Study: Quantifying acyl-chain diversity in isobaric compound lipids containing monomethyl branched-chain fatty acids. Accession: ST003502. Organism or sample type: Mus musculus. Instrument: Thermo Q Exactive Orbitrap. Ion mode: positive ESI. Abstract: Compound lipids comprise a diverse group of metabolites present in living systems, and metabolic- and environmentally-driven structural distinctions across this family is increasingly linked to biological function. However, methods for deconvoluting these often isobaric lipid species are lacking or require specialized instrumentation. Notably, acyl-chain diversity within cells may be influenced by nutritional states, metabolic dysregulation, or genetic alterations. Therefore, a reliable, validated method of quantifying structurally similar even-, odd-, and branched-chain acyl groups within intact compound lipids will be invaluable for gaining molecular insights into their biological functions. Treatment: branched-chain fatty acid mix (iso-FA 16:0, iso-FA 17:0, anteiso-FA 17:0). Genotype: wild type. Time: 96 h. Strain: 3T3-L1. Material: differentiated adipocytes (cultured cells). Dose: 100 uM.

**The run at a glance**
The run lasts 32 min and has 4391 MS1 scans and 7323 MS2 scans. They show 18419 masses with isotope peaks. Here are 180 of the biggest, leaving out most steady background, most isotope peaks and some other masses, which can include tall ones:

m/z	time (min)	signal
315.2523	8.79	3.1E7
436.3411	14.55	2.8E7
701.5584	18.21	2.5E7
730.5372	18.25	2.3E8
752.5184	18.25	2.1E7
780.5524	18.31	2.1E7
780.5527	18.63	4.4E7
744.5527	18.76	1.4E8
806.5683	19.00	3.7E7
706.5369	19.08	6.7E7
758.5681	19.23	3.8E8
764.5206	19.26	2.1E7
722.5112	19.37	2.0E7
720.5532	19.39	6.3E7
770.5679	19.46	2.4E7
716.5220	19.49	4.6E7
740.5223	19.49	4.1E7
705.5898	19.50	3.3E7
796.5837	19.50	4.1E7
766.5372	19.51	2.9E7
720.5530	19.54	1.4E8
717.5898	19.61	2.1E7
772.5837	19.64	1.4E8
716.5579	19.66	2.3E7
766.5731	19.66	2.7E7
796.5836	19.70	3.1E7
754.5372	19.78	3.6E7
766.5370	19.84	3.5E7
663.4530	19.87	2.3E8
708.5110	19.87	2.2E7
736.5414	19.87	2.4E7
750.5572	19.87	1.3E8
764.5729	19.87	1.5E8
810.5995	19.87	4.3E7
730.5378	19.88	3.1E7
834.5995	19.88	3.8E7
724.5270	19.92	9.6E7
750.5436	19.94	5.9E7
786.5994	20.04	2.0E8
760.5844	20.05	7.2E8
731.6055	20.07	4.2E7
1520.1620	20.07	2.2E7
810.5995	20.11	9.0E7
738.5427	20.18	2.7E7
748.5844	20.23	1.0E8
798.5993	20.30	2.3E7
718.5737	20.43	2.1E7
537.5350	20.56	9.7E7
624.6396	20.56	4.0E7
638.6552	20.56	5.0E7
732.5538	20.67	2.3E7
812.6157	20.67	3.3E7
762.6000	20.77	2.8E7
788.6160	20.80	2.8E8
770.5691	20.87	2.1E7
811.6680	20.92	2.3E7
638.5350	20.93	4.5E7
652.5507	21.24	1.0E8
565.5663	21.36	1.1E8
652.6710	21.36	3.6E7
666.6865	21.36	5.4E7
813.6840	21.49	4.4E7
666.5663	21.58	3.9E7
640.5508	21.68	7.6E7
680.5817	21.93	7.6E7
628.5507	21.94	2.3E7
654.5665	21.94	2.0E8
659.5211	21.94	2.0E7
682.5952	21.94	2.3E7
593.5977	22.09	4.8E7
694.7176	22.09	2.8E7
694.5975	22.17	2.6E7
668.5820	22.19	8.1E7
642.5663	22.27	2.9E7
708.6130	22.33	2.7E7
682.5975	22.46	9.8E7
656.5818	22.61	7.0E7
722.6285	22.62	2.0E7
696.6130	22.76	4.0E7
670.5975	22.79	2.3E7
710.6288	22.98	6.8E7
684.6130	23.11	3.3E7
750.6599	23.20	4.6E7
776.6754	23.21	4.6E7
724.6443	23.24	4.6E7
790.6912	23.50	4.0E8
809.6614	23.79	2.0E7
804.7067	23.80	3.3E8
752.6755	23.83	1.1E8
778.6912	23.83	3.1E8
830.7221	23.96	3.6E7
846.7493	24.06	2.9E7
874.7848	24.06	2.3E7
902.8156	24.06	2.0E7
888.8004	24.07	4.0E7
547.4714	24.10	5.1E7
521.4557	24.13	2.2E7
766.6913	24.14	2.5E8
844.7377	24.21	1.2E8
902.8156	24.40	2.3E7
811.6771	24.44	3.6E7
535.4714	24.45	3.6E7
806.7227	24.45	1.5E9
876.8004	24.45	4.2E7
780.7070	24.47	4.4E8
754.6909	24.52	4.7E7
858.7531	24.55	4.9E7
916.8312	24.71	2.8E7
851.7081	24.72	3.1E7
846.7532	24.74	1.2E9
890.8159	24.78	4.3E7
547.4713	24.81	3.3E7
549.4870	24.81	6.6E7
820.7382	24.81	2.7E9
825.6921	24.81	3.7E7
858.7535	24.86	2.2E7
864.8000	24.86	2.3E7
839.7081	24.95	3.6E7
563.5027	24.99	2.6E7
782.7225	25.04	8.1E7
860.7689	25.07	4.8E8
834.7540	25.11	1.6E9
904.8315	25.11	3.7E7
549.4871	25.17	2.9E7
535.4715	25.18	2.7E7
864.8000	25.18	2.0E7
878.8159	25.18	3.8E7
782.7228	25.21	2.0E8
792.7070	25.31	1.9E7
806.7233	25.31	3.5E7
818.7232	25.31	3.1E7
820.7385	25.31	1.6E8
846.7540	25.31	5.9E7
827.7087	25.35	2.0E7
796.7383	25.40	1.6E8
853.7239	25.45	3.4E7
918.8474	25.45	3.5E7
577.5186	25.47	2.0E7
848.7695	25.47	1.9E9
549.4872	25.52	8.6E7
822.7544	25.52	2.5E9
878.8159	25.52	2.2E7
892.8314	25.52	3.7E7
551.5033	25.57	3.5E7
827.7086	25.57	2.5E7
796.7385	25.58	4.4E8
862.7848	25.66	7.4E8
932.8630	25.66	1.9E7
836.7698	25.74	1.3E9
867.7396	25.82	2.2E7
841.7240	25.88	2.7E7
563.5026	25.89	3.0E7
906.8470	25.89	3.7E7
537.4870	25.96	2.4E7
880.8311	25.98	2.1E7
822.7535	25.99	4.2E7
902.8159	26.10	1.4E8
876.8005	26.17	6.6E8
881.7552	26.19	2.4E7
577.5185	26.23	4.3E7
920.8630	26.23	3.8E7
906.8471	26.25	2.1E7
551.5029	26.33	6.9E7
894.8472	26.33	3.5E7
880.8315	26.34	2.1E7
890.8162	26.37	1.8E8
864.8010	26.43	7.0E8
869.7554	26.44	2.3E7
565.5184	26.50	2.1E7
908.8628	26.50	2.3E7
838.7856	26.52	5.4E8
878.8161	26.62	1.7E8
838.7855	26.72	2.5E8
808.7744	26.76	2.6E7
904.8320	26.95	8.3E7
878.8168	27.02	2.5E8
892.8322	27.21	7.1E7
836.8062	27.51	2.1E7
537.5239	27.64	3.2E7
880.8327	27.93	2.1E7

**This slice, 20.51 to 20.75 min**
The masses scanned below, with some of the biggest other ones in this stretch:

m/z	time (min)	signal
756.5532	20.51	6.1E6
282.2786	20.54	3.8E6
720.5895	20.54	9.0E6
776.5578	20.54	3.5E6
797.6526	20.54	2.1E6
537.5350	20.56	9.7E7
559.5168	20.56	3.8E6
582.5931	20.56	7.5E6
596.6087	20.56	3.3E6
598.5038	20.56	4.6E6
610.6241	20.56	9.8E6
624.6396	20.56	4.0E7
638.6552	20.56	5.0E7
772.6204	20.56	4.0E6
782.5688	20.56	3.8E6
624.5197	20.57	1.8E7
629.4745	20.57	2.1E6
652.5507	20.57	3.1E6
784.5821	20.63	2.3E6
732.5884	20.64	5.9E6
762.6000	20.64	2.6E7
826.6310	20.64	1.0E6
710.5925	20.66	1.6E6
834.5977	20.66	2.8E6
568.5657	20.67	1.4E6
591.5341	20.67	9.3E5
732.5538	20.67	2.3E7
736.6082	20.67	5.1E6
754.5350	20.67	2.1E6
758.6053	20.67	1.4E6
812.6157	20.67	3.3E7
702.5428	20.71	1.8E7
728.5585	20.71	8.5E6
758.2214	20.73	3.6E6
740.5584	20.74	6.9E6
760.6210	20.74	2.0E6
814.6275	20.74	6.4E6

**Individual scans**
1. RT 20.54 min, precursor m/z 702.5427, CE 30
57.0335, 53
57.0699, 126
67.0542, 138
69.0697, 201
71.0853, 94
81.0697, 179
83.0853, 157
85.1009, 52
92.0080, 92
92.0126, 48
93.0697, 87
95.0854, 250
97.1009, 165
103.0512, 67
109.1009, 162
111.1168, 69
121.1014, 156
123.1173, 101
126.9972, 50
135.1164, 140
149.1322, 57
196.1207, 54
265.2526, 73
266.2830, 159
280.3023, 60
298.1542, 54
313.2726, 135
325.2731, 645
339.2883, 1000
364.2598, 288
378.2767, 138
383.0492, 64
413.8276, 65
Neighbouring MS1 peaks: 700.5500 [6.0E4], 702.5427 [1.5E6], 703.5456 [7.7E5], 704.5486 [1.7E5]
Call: The ion is C39H77NO7P+. Class: Glycerophospholipids.
Peaks: m/z 57.0335 C3H5O+; m/z 57.0699 C4H9+; m/z 67.0542 C5H7+; m/z 69.0697 C5H9+; m/z 71.0853 C5H11+; m/z 81.0697 C6H9+; m/z 83.0853 C6H11+; m/z 85.1009 C6H13+; m/z 93.0697 C7H9+; m/z 95.0854 C7H11+; m/z 97.1009 C7H13+; m/z 109.1009 C8H13+; m/z 111.1168 C8H15+; m/z 121.1014 C9H13+; m/z 123.1173 C9H15+; m/z 135.1164 C10H15+; m/z 149.1322 C11H17+; m/z 265.2526 C18H33O+; m/z 266.2830 C18H36N+; m/z 313.2726 C19H37O3+; m/z 325.2731 C20H37O3+; m/z 339.2883 C21H39O3+; m/z 364.2598 C18H39NO4P+; m/z 378.2767 C19H41NO4P+

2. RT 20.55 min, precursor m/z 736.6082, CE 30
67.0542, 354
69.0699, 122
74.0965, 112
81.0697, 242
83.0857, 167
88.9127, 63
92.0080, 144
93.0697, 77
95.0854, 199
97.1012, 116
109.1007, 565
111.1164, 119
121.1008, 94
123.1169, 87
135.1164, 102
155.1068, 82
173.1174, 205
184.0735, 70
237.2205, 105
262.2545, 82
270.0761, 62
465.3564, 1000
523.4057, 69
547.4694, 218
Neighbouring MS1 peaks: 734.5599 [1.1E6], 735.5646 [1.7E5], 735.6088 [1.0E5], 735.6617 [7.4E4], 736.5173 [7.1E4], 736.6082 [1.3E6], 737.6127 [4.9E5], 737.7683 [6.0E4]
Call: The ion is C44H82NO7+.
Peaks: m/z 67.0542 C5H7+; m/z 69.0699 C5H9+; m/z 81.0697 C6H9+; m/z 83.0857 C6H11+; m/z 93.0697 C7H9+; m/z 95.0854 C7H11+; m/z 97.1012 C7H13+; m/z 109.1007 C8H13+; m/z 111.1164 C8H15+; m/z 121.1008 C9H13+; m/z 123.1169 C9H15+; m/z 135.1164 C10H15+; m/z 155.1068 C9H15O2+; m/z 173.1174 C9H17O3+; m/z 237.2205 C16H29O+; m/z 465.3564 C28H49O5+; m/z 547.4694 C35H63O4+

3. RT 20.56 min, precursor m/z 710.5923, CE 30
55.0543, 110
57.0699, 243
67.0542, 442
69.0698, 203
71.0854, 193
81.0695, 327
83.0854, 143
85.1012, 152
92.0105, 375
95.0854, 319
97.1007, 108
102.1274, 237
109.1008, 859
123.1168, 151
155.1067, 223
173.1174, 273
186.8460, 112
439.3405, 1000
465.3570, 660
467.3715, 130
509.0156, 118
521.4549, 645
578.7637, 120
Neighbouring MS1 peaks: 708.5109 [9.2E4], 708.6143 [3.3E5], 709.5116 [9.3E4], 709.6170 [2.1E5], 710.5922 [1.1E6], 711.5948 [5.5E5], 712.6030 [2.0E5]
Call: The ion is C42H80NO7+. Class: Glycerolipids.
Peaks: m/z 55.0543 C4H7+; m/z 57.0699 C4H9+; m/z 67.0542 C5H7+; m/z 69.0698 C5H9+; m/z 71.0854 C5H11+; m/z 81.0695 C6H9+; m/z 83.0854 C6H11+; m/z 85.1012 C6H13+; m/z 95.0854 C7H11+; m/z 97.1007 C7H13+; m/z 109.1008 C8H13+; m/z 123.1168 C9H15+; m/z 155.1067 C9H15O2+; m/z 173.1174 C9H17O3+; m/z 439.3405 C26H47O5+; m/z 465.3570 C28H49O5+; m/z 467.3715 C28H51O5+; m/z 521.4549 C33H61O4+

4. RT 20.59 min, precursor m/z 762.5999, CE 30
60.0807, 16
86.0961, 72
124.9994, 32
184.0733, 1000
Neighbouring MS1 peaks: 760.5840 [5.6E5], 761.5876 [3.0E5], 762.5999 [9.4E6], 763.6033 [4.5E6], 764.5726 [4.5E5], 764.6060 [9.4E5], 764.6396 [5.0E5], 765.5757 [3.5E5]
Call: Lipid PC 34:0 (C42H84NO8P, [M+H]+); chains and positions are not fixed.
Peaks: m/z 86.0961 C5H12N+; m/z 184.0733 C5H15NO4P+

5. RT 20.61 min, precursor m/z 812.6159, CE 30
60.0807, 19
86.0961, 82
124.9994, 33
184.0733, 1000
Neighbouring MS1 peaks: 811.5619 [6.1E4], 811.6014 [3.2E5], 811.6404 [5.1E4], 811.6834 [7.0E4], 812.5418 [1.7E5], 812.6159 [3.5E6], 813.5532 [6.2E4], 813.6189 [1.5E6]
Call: Lipid PC 38:3 (C46H86NO8P, [M+H]+); chains and positions are not fixed.
Peaks: m/z 86.0961 C5H12N+; m/z 184.0733 C5H15NO4P+

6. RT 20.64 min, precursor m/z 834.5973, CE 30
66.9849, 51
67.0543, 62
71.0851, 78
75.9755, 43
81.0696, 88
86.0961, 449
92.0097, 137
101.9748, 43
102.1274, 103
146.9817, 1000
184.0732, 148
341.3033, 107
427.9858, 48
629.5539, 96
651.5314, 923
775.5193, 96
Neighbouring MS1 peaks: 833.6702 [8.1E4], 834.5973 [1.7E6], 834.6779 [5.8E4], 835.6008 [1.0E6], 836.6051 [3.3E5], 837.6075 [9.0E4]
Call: Comes out with scan 5, and together they fit one molecule, C46H86NO8P, as [M+H]+ there and [M+Na]+ here. That would make the ion C46H86NNaO8P+.
Peaks: m/z 67.0543 C5H7+; m/z 71.0851 C5H11+; m/z 81.0696 C6H9+; m/z 86.0961 C5H12N+; m/z 92.0097 C3H3NNaO+; m/z 102.1274 C6H16N+; m/z 146.9817 C2H5NaO4P+; m/z 341.3033 C21H41O3+

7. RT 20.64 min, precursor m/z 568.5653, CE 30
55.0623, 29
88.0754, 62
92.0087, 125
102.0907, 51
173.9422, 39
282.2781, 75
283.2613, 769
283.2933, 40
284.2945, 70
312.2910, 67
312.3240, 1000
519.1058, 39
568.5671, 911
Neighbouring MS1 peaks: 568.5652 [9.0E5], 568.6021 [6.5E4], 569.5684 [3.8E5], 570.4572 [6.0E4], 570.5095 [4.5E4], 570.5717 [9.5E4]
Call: Ion C36H74NO3+, likely [M+NH4]+ of C36H70O3; structure open.

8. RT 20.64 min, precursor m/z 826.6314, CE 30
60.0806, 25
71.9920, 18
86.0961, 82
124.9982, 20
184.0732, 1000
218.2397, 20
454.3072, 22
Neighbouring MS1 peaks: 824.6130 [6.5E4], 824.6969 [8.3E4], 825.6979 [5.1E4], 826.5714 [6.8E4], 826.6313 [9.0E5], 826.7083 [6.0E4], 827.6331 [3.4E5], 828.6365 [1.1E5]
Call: Ion formula probably C47H89NO8P+.
Peaks: m/z 86.0961 C5H12N+; m/z 184.0732 C5H15NO4P+

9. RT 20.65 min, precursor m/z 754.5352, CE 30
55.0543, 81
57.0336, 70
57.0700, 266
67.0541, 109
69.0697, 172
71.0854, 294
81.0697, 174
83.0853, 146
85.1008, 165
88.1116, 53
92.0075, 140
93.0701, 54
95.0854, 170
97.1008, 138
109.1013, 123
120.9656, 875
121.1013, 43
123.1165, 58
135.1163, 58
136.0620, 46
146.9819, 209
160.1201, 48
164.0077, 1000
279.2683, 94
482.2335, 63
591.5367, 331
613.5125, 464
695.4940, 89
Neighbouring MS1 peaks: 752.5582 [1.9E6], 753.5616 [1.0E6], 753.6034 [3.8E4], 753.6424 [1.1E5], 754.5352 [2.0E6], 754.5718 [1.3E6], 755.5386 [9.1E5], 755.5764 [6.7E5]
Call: Ion C40H78NNaO8P+, likely [M+Na]+ of C40H78NO8P; structure open.
Peaks: m/z 55.0543 C4H7+; m/z 57.0336 C3H5O+; m/z 57.0700 C4H9+; m/z 67.0541 C5H7+; m/z 69.0697 C5H9+; m/z 71.0854 C5H11+; m/z 81.0697 C6H9+; m/z 83.0853 C6H11+; m/z 85.1008 C6H13+; m/z 88.1116 C5H14N+; m/z 93.0701 C7H9+; m/z 95.0854 C7H11+; m/z 97.1008 C7H13+; m/z 109.1013 C8H13+; m/z 121.1013 C9H13+; m/z 123.1165 C9H15+; m/z 135.1163 C10H15+; m/z 146.9819 C2H5NaO4P+; m/z 164.0077 C2H8NNaO4P+; m/z 279.2683 C19H35O+

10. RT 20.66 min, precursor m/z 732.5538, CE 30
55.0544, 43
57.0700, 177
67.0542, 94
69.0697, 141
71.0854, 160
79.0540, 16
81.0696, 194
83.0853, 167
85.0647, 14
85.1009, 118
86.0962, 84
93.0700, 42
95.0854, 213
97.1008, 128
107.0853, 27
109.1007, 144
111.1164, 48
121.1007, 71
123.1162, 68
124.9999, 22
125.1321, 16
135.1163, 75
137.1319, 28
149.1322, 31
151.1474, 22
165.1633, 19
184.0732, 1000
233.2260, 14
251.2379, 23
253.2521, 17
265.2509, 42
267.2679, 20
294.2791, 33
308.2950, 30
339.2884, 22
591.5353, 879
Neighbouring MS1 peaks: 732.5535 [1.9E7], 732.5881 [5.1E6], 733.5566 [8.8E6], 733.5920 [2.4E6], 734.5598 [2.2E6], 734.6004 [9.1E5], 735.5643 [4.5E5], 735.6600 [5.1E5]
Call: The ion is C40H79NO8P+.
Peaks: m/z 55.0544 C4H7+; m/z 57.0700 C4H9+; m/z 67.0542 C5H7+; m/z 69.0697 C5H9+; m/z 71.0854 C5H11+; m/z 81.0696 C6H9+; m/z 83.0853 C6H11+; m/z 85.1009 C6H13+; m/z 86.0962 C5H12N+; m/z 93.0700 C7H9+; m/z 95.0854 C7H11+; m/z 97.1008 C7H13+; m/z 109.1007 C8H13+; m/z 111.1164 C8H15+; m/z 121.1007 C9H13+; m/z 123.1162 C9H15+; m/z 135.1163 C10H15+; m/z 184.0732 C5H15NO4P+; m/z 591.5353 C38H71O4+

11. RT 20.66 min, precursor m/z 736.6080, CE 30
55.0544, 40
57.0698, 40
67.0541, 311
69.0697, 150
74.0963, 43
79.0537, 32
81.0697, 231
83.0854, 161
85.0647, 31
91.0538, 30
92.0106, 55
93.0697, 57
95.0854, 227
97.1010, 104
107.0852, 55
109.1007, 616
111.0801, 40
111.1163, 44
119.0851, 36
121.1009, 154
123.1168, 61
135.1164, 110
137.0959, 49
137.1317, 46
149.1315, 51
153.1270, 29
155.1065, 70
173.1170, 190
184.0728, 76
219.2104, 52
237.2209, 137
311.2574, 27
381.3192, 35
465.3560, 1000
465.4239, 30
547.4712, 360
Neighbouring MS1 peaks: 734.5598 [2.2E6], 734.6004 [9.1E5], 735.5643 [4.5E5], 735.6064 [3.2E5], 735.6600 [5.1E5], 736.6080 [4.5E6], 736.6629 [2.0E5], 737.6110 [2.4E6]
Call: The ion is C44H82NO7+. Class: Glycerolipids.
Peaks: m/z 57.0698 C4H9+; m/z 67.0541 C5H7+; m/z 69.0697 C5H9+; m/z 81.0697 C6H9+; m/z 83.0854 C6H11+; m/z 93.0697 C7H9+; m/z 95.0854 C7H11+; m/z 97.1010 C7H13+; m/z 107.0852 C8H11+; m/z 109.1007 C8H13+; m/z 111.0801 C7H11O+; m/z 111.1163 C8H15+; m/z 121.1009 C9H13+; m/z 123.1168 C9H15+; m/z 135.1164 C10H15+; m/z 137.0959 C9H13O+; m/z 137.1317 C10H17+; m/z 149.1315 C11H17+; m/z 155.1065 C9H15O2+; m/z 173.1170 C9H17O3+; m/z 219.2104 C16H27+; m/z 237.2209 C16H29O+; m/z 465.3560 C28H49O5+; m/z 547.4712 C35H63O4+

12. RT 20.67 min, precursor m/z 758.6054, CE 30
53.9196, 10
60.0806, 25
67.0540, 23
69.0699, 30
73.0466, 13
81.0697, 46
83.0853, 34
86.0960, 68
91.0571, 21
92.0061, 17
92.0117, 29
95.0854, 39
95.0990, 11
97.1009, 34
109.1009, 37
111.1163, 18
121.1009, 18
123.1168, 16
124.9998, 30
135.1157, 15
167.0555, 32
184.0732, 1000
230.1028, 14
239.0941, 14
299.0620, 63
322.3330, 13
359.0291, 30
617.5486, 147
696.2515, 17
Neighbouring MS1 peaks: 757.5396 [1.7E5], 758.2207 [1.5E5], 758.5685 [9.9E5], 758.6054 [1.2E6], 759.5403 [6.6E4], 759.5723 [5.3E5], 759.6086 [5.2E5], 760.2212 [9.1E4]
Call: Ion formula probably C43H85NO7P+. Class: Glycerophospholipids.
Peaks: m/z 81.0697 C6H9+; m/z 86.0960 C5H12N+; m/z 184.0732 C5H15NO4P+; m/z 617.5486 C40H73O4+

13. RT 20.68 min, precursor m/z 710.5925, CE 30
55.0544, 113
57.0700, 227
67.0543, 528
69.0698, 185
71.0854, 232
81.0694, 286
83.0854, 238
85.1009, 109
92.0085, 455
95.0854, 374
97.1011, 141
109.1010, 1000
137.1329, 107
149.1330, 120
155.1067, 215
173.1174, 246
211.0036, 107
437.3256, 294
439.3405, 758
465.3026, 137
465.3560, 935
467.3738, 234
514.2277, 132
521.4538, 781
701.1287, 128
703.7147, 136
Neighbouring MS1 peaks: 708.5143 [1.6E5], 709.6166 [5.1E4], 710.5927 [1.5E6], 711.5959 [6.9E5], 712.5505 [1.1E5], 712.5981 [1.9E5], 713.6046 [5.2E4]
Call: Ion formula probably C42H80NO7+.
Peaks: m/z 55.0544 C4H7+; m/z 57.0700 C4H9+; m/z 67.0543 C5H7+; m/z 69.0698 C5H9+; m/z 71.0854 C5H11+; m/z 81.0694 C6H9+; m/z 83.0854 C6H11+; m/z 85.1009 C6H13+; m/z 95.0854 C7H11+; m/z 97.1011 C7H13+; m/z 109.1010 C8H13+; m/z 137.1329 C10H17+; m/z 149.1330 C11H17+; m/z 155.1067 C9H15O2+; m/z 173.1174 C9H17O3+; m/z 437.3256 C26H45O5+; m/z 439.3405 C26H47O5+; m/z 465.3560 C28H49O5+; m/z 521.4538 C33H61O4+

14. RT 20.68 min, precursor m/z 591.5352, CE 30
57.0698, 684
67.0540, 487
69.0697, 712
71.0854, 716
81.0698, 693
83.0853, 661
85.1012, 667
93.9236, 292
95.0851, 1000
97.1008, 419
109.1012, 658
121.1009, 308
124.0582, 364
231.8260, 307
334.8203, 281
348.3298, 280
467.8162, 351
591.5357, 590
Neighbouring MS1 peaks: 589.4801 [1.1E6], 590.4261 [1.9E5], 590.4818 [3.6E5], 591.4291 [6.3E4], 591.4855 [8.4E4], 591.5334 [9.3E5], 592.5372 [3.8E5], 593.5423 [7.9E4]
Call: Ion C38H71O4+, likely [M+H-H2O]+ of C38H72O5; structure open. Class: Glycerolipids.
Peaks: m/z 57.0698 C4H9+; m/z 67.0540 C5H7+; m/z 69.0697 C5H9+; m/z 71.0854 C5H11+; m/z 81.0698 C6H9+; m/z 83.0853 C6H11+; m/z 85.1012 C6H13+; m/z 95.0851 C7H11+; m/z 97.1008 C7H13+; m/z 109.1012 C8H13+; m/z 121.1009 C9H13+; m/z 591.5357 precursor

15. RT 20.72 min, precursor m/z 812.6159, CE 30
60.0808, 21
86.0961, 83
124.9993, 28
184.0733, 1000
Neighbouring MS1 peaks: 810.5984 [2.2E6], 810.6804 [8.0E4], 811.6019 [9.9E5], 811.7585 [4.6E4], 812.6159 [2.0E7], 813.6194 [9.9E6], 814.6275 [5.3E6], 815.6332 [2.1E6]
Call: Lipid PC 38:3 (C46H86NO8P, [M+H]+); chains and positions are not fixed.
Peaks: m/z 86.0961 C5H12N+; m/z 184.0733 C5H15NO4P+

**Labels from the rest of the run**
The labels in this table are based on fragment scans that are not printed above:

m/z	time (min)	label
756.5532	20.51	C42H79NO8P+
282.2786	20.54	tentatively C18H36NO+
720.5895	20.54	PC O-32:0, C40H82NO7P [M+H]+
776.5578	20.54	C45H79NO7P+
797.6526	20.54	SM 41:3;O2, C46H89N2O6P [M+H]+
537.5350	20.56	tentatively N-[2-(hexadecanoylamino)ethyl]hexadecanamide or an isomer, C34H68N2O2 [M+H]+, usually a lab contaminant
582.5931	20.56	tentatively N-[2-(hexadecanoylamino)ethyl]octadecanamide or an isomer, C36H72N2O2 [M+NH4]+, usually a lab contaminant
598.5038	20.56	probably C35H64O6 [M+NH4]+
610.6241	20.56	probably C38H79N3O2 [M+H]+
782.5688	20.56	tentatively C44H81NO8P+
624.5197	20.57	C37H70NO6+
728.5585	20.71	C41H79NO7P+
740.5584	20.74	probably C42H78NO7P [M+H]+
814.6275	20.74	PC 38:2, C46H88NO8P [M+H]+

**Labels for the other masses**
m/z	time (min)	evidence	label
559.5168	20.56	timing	probably [M+Na]+ of the molecule that gives 537.5350 (tentatively N-[2-(hexadecanoylamino)ethyl]hexadecanamide or an isomer), usually a lab contaminant
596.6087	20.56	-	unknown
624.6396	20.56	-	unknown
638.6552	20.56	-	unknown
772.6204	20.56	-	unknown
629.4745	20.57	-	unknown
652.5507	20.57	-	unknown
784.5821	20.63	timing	probably [M+Na]+ of the molecule that gives 762.6000 (PC 34:0)
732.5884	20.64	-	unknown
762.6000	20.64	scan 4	PC 34:0, C42H84NO8P [M+H]+
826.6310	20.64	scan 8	tentatively C47H89NO8P+
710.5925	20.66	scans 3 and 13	C42H80NO7+
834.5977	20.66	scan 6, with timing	probably [M+Na]+ of the molecule that gives 812.6157 (PC 38:3)
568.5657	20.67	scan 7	probably C36H70O3 [M+NH4]+
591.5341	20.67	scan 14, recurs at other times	probably C38H72O5 [M+H-H2O]+ (perhaps background, or a peak's tail)
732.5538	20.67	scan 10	C40H79NO8P+
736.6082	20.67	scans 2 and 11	C44H82NO7+
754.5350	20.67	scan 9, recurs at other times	probably C40H78NO8P [M+Na]+ (perhaps background, or a peak's tail)
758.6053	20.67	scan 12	tentatively C43H85NO7P+
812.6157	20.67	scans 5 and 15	PC 38:3, C46H86NO8P [M+H]+
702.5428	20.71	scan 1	C39H77NO7P+
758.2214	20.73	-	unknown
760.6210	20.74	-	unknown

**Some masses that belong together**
- At 20.56 min, 2 masses probably come from one molecule, tentatively N-[2-(hexadecanoylamino)ethyl]hexadecanamide or an isomer (C34H68N2O2), usually a lab contaminant: 537.5350 [M+H]+ and 559.5168 [M+Na]+.
- At 20.64 min, 2 masses probably come from one molecule, PC 34:0 (C42H84NO8P): 762.6000 [M+H]+ and 784.5821 [M+Na]+.
- At 20.67 min, 2 masses probably come from one molecule, PC 38:3 (C46H86NO8P): 812.6157 [M+H]+ and 834.5977 [M+Na]+.